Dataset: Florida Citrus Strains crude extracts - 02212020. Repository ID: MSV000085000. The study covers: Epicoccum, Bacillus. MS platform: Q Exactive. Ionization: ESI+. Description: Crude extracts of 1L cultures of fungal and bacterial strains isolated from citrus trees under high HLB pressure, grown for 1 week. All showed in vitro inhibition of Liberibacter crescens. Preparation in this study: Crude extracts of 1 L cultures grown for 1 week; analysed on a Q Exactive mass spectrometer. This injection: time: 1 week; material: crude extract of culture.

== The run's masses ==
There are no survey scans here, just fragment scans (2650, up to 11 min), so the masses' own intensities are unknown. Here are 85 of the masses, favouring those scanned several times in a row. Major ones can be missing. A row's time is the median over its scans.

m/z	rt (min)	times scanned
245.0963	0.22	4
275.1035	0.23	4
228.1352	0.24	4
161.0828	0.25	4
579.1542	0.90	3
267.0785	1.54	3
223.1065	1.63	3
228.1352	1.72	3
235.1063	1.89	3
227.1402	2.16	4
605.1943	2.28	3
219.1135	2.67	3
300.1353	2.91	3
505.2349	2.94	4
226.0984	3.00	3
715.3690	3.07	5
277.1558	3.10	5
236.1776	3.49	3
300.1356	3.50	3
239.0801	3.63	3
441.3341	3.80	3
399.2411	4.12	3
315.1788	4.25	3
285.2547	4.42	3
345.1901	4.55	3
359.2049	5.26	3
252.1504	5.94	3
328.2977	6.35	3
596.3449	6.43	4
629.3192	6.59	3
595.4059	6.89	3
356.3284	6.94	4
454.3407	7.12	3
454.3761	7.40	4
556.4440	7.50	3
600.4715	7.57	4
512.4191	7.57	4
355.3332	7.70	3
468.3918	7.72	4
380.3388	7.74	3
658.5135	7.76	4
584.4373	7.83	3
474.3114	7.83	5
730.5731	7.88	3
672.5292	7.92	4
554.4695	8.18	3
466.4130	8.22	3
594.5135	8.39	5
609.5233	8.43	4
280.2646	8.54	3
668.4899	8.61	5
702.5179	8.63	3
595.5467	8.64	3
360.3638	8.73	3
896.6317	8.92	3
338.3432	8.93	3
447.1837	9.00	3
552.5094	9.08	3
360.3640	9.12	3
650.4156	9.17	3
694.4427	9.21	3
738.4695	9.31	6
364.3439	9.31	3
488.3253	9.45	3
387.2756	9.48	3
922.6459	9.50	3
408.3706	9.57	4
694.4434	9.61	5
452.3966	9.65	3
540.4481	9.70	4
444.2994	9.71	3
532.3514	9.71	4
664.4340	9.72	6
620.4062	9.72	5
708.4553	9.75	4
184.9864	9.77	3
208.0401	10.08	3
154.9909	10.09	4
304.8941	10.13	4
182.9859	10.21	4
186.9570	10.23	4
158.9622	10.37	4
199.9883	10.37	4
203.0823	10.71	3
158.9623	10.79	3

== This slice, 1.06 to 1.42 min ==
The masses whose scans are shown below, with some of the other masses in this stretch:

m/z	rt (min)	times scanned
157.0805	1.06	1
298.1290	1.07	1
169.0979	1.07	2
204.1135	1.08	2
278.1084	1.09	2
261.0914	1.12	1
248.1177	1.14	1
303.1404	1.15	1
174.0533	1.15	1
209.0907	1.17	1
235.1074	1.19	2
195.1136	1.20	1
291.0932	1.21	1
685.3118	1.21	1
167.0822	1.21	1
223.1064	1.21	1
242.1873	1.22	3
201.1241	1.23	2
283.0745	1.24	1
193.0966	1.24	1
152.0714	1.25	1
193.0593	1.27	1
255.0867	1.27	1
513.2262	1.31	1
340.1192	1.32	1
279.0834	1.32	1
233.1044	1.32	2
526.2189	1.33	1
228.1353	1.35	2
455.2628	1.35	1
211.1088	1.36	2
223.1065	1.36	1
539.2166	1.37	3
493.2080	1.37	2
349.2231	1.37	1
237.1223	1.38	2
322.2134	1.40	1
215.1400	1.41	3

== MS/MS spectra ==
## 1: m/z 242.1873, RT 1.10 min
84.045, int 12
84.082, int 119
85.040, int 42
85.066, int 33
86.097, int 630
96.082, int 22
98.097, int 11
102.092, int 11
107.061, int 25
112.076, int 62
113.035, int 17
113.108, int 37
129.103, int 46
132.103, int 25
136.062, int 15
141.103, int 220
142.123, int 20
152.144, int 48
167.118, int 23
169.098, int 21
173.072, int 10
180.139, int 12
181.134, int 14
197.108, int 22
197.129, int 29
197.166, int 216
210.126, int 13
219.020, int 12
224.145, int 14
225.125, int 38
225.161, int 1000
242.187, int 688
Likely formula C12H23N3O2 ([M+H]+, ion C12H24N3O2+).
Structure candidates for C12H23N3O2 [M+H]+, most likely first: 3-(4-aminobutyl)-6-(2-methylpropyl)piperazine-2,5-dione, CC(C)CC1NC(=O)C(CCCCN)NC1=O (0.40); 3-(4-aminobutyl)-6-[(2S)-butan-2-yl]piperazine-2,5-dione, CCC(C)C1NC(=O)C(CCCCN)NC1=O (in silico) (0.10); none of these (0.50)
Peak assignments: m/z 242.187 C12H24N3O2+ precursor; m/z 225.161 C12H21N2O2+ (NH3 lost); m/z 197.166 C11H21N2O+ (CH3NO lost); m/z 152.144 C10H18N+ (C2H6N2O2 lost); m/z 141.103 C7H13N2O+; m/z 129.103 C6H13N2O+; m/z 112.076 C6H10NO+; m/z 86.097 C5H12N+; m/z 85.040 C3H5N2O+; m/z 84.082 C5H10N+

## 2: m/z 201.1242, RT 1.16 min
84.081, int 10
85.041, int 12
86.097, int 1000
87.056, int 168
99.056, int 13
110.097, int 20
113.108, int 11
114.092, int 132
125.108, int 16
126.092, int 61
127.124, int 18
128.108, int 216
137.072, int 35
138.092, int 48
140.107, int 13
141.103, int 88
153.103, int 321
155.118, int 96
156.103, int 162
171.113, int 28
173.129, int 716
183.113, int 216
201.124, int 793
Composition C9H17N2O3+; not identified further. Class: Carboxylic acids and derivatives.
Peak assignments: m/z 201.124 C9H17N2O3+ precursor; m/z 183.113 C9H15N2O2+ (H2O lost); m/z 173.129 C8H17N2O2+ (CO lost); m/z 156.103 C8H14NO2+ (CH3NO lost); m/z 155.118 C8H15N2O+ (CH2O2 lost); m/z 153.103 C8H13N2O+ (CH4O2 lost); m/z 141.103 C7H13N2O+ (C2H4O2 lost); m/z 138.092 C8H12NO+ (CH5NO2 lost); m/z 128.108 C7H14NO+ (C2H3NO2 lost); m/z 126.092 C7H12NO+ (C2H5NO2 lost); m/z 114.092 C6H12NO+ (C3H5NO2 lost); m/z 87.056 C3H7N2O+; m/z 86.097 C5H12N+

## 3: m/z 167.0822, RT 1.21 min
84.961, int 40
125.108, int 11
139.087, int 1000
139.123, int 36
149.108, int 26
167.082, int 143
Likely formula C8H10N2O2 ([M+H]+, ion C8H11N2O2+).
Peak assignments: m/z 167.082 C8H11N2O2+ precursor; m/z 139.087 C7H11N2O+ (CO lost)

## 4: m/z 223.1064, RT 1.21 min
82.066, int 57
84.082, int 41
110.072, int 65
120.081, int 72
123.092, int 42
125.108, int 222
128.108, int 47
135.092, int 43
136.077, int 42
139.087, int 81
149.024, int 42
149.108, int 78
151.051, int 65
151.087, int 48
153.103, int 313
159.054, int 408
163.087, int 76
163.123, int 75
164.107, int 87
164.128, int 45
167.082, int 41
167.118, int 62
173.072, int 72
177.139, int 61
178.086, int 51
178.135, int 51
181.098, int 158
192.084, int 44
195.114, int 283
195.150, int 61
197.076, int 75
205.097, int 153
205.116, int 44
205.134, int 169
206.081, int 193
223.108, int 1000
Likely formula C9H16N2O3 ([M+Na]+, ion C9H16N2NaO3+). Class: Carboxylic acids and derivatives. Another ion of the same compound would help confirm this.
Peak assignments: m/z 223.108 C9H16N2NaO3+ precursor; m/z 181.098 C9H13N2O2+; m/z 167.082 C8H11N2O2+; m/z 163.087 C9H11N2O+; m/z 153.103 C8H13N2O+ (CH3NaO2 lost); m/z 151.087 C8H11N2O+; m/z 149.108 C9H13N2+; m/z 139.087 C7H11N2O+ (C2H5NaO2 lost); m/z 136.077 C8H10NO+; m/z 135.092 C8H11N2+; m/z 128.108 C7H14NO+ (C2H2NNaO2 lost); m/z 125.108 C7H13N2+ (C2H3NaO3 lost); m/z 123.092 C7H11N2+; m/z 120.081 C8H10N+; m/z 84.082 C5H10N+; m/z 82.066 C5H8N+

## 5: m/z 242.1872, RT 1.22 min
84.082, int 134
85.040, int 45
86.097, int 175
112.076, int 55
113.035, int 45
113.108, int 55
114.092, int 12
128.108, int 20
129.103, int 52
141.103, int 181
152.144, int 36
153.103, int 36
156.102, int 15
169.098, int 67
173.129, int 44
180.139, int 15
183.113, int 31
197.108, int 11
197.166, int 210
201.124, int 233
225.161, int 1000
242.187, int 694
Likely formula C12H23N3O2 ([M+H]+, ion C12H24N3O2+).
Structure candidates for C12H23N3O2 [M+H]+, most likely first: 3-(4-aminobutyl)-6-(2-methylpropyl)piperazine-2,5-dione, CC(C)CC1NC(=O)C(CCCCN)NC1=O (0.40); 3-(4-aminobutyl)-6-[(2S)-butan-2-yl]piperazine-2,5-dione, CCC(C)C1NC(=O)C(CCCCN)NC1=O (in silico) (0.10); none of these (0.50)
Peak assignments: m/z 242.187 C12H24N3O2+ precursor; m/z 225.161 C12H21N2O2+ (NH3 lost); m/z 197.166 C11H21N2O+ (CH3NO lost); m/z 173.129 C8H17N2O2+ (C4H7N lost); m/z 169.098 C8H13N2O2+ (C4H11N lost); m/z 141.103 C7H13N2O+; m/z 129.103 C6H13N2O+; m/z 113.108 C6H13N2+; m/z 113.035 C4H5N2O2+; m/z 112.076 C6H10NO+; m/z 86.097 C5H12N+; m/z 85.040 C3H5N2O+; m/z 84.082 C5H10N+

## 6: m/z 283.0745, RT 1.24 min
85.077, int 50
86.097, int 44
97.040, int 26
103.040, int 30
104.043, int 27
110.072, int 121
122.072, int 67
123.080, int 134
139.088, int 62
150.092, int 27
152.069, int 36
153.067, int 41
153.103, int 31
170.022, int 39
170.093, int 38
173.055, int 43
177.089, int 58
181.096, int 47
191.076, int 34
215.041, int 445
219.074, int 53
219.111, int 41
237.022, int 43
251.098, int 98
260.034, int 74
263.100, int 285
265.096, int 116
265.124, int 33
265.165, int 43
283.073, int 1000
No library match. Formula: undetermined. Low-mass fragments fit 153.103 C8H13N2O+, 153.067 C7H9N2O2+, 150.092 C9H12NO+, 139.088 C7H11N2O+, 103.040 C4H7O3+, 97.040 C4H5N2O+, 86.097 C5H12N+, 85.077 C4H9N2+.

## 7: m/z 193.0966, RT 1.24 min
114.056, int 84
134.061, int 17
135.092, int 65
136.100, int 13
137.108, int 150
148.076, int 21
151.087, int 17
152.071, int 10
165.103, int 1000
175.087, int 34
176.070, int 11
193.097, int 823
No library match. Formula: undetermined. Mass differences fit CO to 165.103. Low-mass fragments fit 165.103 C9H13N2O+, 137.108 C8H13N2+, 135.092 C8H11N2+, 114.056 C5H8NO2+.

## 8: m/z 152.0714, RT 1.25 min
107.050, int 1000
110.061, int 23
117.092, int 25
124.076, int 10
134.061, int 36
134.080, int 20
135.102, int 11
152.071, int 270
Composition C8H10NO2+; not identified further.
Peak assignments: m/z 152.071 C8H10NO2+ precursor; m/z 107.050 C7H7O+ (CH3NO lost)

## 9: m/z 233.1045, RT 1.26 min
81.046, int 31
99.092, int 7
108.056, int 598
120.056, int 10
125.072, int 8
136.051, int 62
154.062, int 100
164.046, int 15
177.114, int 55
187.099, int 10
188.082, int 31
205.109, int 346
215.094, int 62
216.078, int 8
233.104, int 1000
Likely formula C11H12N4O2 ([M+H]+, ion C11H13N4O2+).
Structure candidates for C11H12N4O2 [M+H]+, most likely first: O=C1C(=Cc2cnc[nH]2)N=C(O)C2CCCN12 (in silico) (0.21); none of these (0.79)
Peak assignments: m/z 233.104 C11H13N4O2+ precursor; m/z 215.094 C11H11N4O+ (H2O lost); m/z 205.109 C10H13N4O+ (CO lost); m/z 188.082 C10H10N3O+ (CH3NO lost); m/z 154.062 C6H8N3O2+ (C5H5N lost); m/z 136.051 C6H6N3O+ (C5H7NO lost); m/z 108.056 C5H6N3+; m/z 81.046 C4H5N2+

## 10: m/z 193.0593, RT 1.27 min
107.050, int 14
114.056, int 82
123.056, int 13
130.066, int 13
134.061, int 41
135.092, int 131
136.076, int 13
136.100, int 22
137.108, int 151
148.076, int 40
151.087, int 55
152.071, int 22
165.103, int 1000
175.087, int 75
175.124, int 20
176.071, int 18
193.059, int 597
Composition C7H10N2NaO3+; not identified further. Another ion of the same compound would help confirm this.

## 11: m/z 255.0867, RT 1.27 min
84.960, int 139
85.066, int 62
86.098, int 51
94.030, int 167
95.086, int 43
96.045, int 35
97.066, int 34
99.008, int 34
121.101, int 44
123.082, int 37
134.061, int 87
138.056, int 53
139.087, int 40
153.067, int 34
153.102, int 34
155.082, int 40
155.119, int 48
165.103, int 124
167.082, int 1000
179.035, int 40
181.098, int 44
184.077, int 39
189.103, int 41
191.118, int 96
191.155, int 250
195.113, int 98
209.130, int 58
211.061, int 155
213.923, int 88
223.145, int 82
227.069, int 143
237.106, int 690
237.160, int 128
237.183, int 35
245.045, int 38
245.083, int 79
Comes out with scan 9, and together they fit one molecule, C11H12N4O2, as [M+H]+ there and [M+Na]+ here. Going by this scan only: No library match. Formula: undetermined. Low-mass fragments fit 138.056 C7H8NO2+, 94.030 C5H4NO+, 85.066 C5H9O+.

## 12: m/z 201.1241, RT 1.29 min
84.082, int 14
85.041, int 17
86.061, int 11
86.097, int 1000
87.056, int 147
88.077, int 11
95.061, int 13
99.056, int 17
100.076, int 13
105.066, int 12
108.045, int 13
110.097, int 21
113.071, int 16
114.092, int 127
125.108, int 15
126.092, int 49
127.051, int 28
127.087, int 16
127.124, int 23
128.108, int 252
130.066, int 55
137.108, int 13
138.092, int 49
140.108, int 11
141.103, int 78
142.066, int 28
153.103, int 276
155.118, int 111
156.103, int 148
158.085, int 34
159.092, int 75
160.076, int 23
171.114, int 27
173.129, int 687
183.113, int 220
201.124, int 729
Elutes with scan 4, and the two masses fit one molecule, C9H16N2O3, as [M+Na]+ there and [M+H]+ here. The ion is then C9H17N2O3+.
Peak assignments: m/z 201.124 C9H17N2O3+ precursor; m/z 183.113 C9H15N2O2+ (H2O lost); m/z 173.129 C8H17N2O2+ (CO lost); m/z 156.103 C8H14NO2+ (CH3NO lost); m/z 155.118 C8H15N2O+ (CH2O2 lost); m/z 153.103 C8H13N2O+ (CH4O2 lost); m/z 141.103 C7H13N2O+ (C2H4O2 lost); m/z 138.092 C8H12NO+ (CH5NO2 lost); m/z 130.066 C9H8N+; m/z 128.108 C7H14NO+ (C2H3NO2 lost); m/z 126.092 C7H12NO+ (C2H5NO2 lost); m/z 114.092 C6H12NO+ (C3H5NO2 lost); m/z 87.056 C3H7N2O+; m/z 86.097 C5H12N+

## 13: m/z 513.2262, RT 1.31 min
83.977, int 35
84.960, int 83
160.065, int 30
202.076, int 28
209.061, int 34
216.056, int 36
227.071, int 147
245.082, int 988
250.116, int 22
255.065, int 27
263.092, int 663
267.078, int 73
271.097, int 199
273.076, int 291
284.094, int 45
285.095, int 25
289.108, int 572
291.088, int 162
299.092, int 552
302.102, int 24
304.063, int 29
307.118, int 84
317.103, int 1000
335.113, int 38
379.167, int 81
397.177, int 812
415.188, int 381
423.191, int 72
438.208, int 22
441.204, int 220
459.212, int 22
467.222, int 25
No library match. Candidate ion formulas, none certain: C27H33N2O8+, score 0.67. Under C27H33N2O8+: assigned product ions: 441.204 C24H29N2O6+, 415.188 C22H27N2O6+, 397.177 C22H25N2O5+, 379.167 C22H23N2O4+, 317.103 C17H17O6+, 307.118 C16H19O6+, 299.092 C17H15O5+, 291.088 C15H15O6+, 289.108 C16H17O5+, 284.094 C16H14NO4+, 273.076 C15H13O5+, 271.097 C16H15O4+, 267.078 C15H11N2O3+, 263.092 C14H15O5+, 245.082 C14H13O4+, 227.071 C14H11O3+.

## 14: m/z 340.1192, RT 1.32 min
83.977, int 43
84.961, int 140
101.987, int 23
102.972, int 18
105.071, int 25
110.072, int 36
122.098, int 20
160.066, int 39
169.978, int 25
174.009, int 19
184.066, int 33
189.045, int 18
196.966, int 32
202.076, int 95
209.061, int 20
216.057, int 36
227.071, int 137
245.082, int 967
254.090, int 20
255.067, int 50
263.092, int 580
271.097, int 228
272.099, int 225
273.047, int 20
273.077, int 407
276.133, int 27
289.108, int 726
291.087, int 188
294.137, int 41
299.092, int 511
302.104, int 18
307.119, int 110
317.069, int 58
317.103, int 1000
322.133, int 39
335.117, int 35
Likely metal adduct ion.

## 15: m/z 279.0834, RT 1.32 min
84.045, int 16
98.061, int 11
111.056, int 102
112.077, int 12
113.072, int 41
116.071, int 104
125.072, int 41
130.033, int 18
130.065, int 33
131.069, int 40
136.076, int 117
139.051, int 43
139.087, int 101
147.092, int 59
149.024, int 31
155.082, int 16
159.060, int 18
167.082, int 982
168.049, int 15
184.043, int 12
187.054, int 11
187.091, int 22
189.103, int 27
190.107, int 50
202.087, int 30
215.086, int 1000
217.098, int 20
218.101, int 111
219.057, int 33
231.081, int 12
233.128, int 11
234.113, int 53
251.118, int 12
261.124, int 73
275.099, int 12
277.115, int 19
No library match. Formula: undetermined. Low-mass fragments fit 116.071 C5H10NO2+, 111.056 C5H7N2O+.

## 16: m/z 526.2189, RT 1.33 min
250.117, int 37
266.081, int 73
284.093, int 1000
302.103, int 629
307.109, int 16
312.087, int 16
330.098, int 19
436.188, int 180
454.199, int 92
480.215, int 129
Tentative composition C27H32N3O8+.
Peak assignments: m/z 480.215 C26H30N3O6+ (CH2O2 lost); m/z 454.199 C24H28N3O6+ (C3H4O2 lost); m/z 436.188 C24H26N3O5+ (C3H6O3 lost); m/z 302.103 C16H16NO5+; m/z 284.093 C16H14NO4+

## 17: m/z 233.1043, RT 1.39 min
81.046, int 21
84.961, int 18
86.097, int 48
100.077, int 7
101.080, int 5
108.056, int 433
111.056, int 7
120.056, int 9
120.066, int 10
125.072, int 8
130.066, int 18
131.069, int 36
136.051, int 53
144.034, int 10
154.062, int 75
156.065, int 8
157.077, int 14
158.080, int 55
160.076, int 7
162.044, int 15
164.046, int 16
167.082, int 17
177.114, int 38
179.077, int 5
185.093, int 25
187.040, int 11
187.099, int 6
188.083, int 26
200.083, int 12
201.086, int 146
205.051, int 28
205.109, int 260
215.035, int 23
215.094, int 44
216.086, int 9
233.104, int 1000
Likely formula C11H12N4O2 ([M+H]+, ion C11H13N4O2+). Class: Carboxylic acids and derivatives.
Structure candidates for C11H12N4O2 [M+H]+, most likely first: O=C1C(=Cc2cnc[nH]2)N=C(O)C2CCCN12 (in silico) (0.21); none of these (0.79)
Peak assignments: m/z 233.104 C11H13N4O2+ precursor; m/z 215.094 C11H11N4O+ (H2O lost); m/z 205.109 C10H13N4O+ (CO lost); m/z 188.083 C10H10N3O+ (CH3NO lost); m/z 154.062 C6H8N3O2+ (C5H5N lost); m/z 136.051 C6H6N3O+ (C5H7NO lost); m/z 130.066 C9H8N+; m/z 108.056 C5H6N3+; m/z 81.046 C4H5N2+

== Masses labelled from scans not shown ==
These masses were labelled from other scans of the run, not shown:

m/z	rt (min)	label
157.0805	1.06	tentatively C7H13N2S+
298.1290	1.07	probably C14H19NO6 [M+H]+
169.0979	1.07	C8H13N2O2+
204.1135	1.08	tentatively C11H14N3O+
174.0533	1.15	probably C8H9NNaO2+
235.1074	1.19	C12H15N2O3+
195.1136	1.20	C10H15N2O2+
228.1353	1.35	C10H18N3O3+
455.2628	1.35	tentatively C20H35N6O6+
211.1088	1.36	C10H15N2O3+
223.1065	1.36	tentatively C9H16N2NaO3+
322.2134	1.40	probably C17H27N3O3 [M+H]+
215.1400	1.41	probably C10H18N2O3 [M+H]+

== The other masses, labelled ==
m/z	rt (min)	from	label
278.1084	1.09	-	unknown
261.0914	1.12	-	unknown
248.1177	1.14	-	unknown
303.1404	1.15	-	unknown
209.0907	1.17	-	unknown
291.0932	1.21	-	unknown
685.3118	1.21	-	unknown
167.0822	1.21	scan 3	probably C8H10N2O2 [M+H]+
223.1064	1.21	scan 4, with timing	probably [M+Na]+ of the molecule that gives 201.1241 (C9H16N2O3)
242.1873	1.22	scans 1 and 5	probably C12H23N3O2 [M+H]+
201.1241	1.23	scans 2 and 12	probably C9H16N2O3 [M+H]+
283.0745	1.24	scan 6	unknown
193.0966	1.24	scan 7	unknown
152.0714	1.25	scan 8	C8H10NO2+
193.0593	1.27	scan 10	probably C7H10N2NaO3+
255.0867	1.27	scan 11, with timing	probably [M+Na]+ of the molecule that gives 233.1044 (C11H12N4O2)
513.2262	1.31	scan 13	unknown
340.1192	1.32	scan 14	probably a metal adduct ion
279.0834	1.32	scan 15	unknown
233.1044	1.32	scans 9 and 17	probably C11H12N4O2 [M+H]+
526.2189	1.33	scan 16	tentatively C27H32N3O8+
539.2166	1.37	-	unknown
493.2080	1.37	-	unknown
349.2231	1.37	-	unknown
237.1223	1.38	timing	probably [M+Na]+ of the molecule that gives 215.1400 (C10H18N2O3)

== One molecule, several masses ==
- At 1.23 min, 2 masses probably come from one molecule, C9H16N2O3: 201.1241 [M+H]+ and 223.1064 [M+Na]+.
- At 1.32 min, 2 masses probably come from one molecule, C11H12N4O2: 233.1044 [M+H]+ and 255.0867 [M+Na]+.
- At 1.41 min, 2 masses probably come from one molecule, C10H18N2O3: 215.1400 [M+H]+ and 237.1223 [M+Na]+.